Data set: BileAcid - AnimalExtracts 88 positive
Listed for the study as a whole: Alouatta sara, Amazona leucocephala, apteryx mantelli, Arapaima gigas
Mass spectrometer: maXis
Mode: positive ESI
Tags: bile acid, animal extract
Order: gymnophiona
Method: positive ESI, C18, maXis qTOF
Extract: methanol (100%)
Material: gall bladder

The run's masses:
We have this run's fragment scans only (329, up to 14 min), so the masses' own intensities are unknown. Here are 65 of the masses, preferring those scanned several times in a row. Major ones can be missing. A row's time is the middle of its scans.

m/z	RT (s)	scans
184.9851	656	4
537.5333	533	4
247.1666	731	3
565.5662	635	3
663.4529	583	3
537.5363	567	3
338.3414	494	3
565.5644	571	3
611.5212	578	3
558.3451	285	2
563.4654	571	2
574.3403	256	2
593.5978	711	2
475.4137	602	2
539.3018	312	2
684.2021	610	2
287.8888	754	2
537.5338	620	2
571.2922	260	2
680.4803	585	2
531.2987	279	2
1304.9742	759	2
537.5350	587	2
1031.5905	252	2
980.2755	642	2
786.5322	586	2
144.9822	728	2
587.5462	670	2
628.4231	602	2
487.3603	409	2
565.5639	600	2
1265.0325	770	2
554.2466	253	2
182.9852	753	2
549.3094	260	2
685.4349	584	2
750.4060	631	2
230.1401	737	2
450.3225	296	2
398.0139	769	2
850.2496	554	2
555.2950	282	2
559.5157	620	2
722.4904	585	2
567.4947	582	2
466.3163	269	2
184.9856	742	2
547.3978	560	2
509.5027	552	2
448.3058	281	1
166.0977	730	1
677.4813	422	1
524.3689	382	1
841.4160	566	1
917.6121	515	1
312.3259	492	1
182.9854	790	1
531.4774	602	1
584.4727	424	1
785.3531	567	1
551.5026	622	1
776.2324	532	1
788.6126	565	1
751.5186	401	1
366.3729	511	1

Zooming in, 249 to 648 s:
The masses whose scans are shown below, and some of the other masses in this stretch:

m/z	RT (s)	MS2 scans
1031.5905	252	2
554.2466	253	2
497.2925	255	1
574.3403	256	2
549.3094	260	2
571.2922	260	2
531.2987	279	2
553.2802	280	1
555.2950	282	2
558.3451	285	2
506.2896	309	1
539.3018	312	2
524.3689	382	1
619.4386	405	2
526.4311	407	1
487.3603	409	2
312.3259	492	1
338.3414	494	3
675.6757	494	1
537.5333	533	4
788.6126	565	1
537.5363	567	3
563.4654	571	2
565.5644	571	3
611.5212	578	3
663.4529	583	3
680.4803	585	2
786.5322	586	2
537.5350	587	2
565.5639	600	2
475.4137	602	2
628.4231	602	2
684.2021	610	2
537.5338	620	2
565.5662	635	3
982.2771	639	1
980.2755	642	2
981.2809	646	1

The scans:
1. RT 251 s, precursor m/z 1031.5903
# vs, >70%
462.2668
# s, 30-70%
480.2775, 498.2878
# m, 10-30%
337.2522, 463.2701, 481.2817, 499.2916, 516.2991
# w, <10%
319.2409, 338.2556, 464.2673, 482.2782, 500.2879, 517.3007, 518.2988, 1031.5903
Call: Ion formula C52H91N2O14S2+; adduct and structure open.
Peaks: 1031.5903 = precursor; 516.2991 = C26H46NO7S+; 480.2775 = C26H42NO5S+; 464.2673 = C22H42NO7S+; 462.2668 = C26H40NO4S+

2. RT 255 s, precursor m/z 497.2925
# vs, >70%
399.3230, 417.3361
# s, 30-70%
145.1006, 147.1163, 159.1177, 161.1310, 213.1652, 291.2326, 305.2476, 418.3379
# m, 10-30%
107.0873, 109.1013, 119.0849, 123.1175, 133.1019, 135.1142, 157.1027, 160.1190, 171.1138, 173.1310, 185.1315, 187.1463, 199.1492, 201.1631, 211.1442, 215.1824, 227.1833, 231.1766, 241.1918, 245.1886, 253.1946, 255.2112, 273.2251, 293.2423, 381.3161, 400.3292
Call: Best ion formula, uncertain: C27H45O6S+. A better scan would help confirm this.
Peaks: 417.3361 = C27H45O3+ loss of SO3; 305.2476 = C20H33O2+ loss of C7H12O4S; 291.2326 = C19H31O2+; 273.2251 = C16H33OS+; 255.2112 = C19H27+; 253.1946 = C19H25+; 227.1833 = C14H27S+; 215.1824 = C13H27S+; 201.1631 = C15H21+; 185.1315 = C14H17+; 159.1177 = C12H15+; 147.1163 = C11H15+; 145.1006 = C11H13+; 133.1019 = C10H13+; 123.1175 = C9H15+; 119.0849 = C9H11+; 109.1013 = C8H13+

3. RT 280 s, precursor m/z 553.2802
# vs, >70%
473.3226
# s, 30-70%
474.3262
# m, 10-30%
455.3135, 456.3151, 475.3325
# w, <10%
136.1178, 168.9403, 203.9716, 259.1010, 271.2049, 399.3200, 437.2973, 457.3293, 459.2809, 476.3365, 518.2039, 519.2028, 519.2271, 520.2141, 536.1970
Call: Likely formula C27H46O8S ([M+Na]+, ion C27H46NaO8S+).
Peaks: 473.3226 = C27H46NaO5+ loss of SO3; 455.3135 = C27H44NaO4+ loss of H2O4S

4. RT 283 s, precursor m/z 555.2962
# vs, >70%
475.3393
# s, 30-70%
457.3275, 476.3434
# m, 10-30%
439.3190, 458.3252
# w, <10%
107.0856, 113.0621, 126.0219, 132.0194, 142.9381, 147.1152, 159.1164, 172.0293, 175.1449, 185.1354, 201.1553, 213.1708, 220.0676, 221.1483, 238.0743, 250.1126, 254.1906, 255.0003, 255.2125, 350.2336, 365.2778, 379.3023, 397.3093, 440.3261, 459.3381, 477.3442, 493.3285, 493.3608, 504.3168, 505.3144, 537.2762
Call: Likely formula C27H48O8S ([M+Na]+, ion C27H48NaO8S+).
Peaks: 475.3393 = C27H48NaO5+ loss of SO3; 457.3275 = C27H46NaO4+ loss of H2O4S

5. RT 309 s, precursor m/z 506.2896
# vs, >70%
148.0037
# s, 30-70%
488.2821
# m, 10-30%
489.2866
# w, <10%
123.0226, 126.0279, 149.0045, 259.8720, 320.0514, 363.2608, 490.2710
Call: [M+Na]+, C26H45NO5S, CC(CCC(=O)NCCS(=O)(=O)O)C1CCC2C3CCC4CC(O)CCC4(C)C3CCC12C, Taurolithocholic acid [level 2] The spectrum does not separate it from CC(CCC(=O)NCCS(=O)(=O)O)C1CCC2C3CCC4CCCCC4(C)C3CC(O)C12C.
Peaks: 488.2821 = C26H43NNaO4S+ loss of H2O

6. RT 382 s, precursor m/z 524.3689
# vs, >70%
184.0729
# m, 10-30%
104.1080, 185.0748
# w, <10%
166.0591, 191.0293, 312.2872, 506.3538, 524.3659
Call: Fragments are those of a lysophosphatidylcholine. Mass fits LPC 18:0, C26H54NO7P, as [M+H]+.
Peaks: 524.3659 = precursor; 184.0729 = C5H15NO4P+; 104.1080 = C5H14NO+

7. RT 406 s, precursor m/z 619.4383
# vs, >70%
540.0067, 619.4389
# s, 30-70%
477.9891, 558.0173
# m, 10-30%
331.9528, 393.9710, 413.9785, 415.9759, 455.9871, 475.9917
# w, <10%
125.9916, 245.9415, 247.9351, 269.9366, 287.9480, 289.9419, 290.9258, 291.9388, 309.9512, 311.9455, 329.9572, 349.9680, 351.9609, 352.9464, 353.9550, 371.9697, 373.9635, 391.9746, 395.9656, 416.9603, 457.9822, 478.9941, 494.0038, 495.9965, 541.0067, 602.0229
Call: Best ion formula, uncertain: C31H64NaO10+. Another ion of the same compound would help confirm this. Much of the strong signal is not assigned to this ion.

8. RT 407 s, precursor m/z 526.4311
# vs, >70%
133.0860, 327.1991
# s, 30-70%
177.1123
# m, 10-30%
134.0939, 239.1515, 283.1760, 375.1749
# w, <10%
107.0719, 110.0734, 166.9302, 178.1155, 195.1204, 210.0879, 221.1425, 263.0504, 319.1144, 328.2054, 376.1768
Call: Ion formula C27H60NO8+; adduct and structure open.
Peaks: 283.1760 = C12H27O7+; 239.1515 = C13H21NO3+•

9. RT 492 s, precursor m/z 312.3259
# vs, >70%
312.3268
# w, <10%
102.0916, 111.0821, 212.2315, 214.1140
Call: Best ion formula, uncertain: C20H42NO+.

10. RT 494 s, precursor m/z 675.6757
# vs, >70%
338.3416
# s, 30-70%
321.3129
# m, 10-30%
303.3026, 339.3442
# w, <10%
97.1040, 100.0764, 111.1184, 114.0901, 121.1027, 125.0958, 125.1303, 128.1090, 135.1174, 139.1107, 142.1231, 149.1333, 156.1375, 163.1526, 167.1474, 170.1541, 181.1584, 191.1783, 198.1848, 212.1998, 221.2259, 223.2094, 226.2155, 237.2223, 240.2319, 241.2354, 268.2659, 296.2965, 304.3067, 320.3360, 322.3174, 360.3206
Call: Tentatively the lipid FA 22:1 amide (C22H43NO, [2M+H]+). Another ion of the same compound would help confirm this.
Peaks: 338.3416 = C22H44NO+; 240.2319 = C15H30NO+; 221.2259 = C16H29+; 198.1848 = C12H24NO+; 156.1375 = C9H18NO+; 149.1333 = C11H17+; 142.1231 = C8H16NO+; 135.1174 = C10H15+; 100.0764 = C5H10NO+

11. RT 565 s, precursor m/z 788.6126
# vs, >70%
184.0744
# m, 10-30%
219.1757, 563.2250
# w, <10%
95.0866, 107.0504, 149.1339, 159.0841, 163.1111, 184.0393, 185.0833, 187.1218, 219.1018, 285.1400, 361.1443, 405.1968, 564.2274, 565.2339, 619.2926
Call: phosphatidylcholine; PC 36:1; C44H86NO8P; [M+H]+.
Peaks: 184.0744 = C5H15NO4P+; 163.1111 = C11H15O+

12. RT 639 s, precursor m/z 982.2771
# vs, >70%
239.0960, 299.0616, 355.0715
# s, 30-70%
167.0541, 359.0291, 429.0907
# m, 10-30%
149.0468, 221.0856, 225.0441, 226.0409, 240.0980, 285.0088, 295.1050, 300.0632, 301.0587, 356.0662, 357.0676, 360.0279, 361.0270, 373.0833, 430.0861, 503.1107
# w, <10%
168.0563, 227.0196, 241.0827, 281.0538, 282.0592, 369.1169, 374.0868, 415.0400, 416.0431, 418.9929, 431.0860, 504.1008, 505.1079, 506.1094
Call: Likely siloxane background ion.

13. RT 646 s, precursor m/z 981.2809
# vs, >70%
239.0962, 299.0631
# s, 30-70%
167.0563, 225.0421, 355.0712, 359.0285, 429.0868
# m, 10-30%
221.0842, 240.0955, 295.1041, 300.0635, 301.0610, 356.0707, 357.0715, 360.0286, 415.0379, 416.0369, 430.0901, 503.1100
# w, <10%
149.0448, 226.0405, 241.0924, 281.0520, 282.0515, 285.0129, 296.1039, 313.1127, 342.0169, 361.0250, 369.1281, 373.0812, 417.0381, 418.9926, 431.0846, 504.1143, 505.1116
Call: Likely siloxane background ion.

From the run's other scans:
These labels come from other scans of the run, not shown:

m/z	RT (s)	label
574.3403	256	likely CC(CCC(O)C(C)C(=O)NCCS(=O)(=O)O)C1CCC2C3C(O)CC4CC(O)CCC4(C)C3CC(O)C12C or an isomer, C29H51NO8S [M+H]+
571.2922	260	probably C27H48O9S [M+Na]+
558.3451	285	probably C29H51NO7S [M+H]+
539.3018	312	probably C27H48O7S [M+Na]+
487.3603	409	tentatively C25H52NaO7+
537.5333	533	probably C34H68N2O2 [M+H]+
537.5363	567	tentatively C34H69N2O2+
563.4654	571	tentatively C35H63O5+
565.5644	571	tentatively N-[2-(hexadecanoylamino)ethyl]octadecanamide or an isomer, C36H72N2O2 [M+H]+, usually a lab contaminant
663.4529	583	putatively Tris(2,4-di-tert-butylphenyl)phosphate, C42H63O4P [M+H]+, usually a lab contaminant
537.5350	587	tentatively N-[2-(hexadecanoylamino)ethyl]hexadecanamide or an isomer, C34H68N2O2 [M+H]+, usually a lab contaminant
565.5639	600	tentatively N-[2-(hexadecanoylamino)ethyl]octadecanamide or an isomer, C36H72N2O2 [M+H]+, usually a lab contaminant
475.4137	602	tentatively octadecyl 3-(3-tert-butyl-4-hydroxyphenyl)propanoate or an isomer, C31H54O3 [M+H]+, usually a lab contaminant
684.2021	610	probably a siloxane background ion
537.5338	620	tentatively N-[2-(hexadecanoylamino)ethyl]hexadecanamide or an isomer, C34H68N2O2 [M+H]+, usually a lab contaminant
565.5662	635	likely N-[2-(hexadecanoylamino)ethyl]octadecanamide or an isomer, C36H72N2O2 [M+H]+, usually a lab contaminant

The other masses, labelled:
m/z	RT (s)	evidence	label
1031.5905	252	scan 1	C52H91N2O14S2+
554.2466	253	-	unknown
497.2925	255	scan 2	tentatively C27H45O6S+
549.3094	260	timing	probably [M+H]+ of the molecule that gives 571.2922 (C27H48O9S)
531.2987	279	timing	probably [M+H]+ of the molecule that gives 553.2802 (C27H46O8S)
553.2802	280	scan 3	probably C27H46O8S [M+Na]+
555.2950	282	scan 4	probably C27H48O8S [M+Na]+
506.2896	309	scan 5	putatively Taurolithocholic acid or an isomer, C26H45NO5S [M+Na]+
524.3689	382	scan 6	LPC 18:0, C26H54NO7P [M+H]+
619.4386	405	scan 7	tentatively C31H64NaO10+ (the spectrum may be mixed)
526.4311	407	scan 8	C27H60NO8+
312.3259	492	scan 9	tentatively C20H42NO+
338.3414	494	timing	probably [M+H]+ of the molecule that gives 675.6757 (tentatively FA 22:1 amide), usually a lab contaminant
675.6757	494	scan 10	tentatively FA 22:1 amide, C22H43NO [2M+H]+, usually a lab contaminant
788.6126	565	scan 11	PC 36:1, C44H86NO8P [M+H]+
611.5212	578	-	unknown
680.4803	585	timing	probably [M+NH4]+ of the molecule that gives 663.4529 (putatively Tris(2,4-di-tert-butylphenyl)phosphate), usually a lab contaminant
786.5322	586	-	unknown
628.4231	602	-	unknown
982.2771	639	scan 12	probably a siloxane background ion
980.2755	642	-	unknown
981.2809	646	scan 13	probably a siloxane background ion

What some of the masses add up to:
- At 260 s, 2 masses probably come from one molecule, C27H48O9S: 571.2922 [M+Na]+ and 549.3094 [M+H]+.
- At 280 s, 2 masses probably come from one molecule, C27H46O8S: 553.2802 [M+Na]+ and 531.2987 [M+H]+.
- At 494 s, 2 masses probably come from one molecule, tentatively FA 22:1 amide (C22H43NO), usually a lab contaminant: 675.6757 [2M+H]+ and 338.3414 [M+H]+.
- At 583 s, 2 masses probably come from one molecule, putatively Tris(2,4-di-tert-butylphenyl)phosphate (C42H63O4P), usually a lab contaminant: 663.4529 [M+H]+ and 680.4803 [M+NH4]+.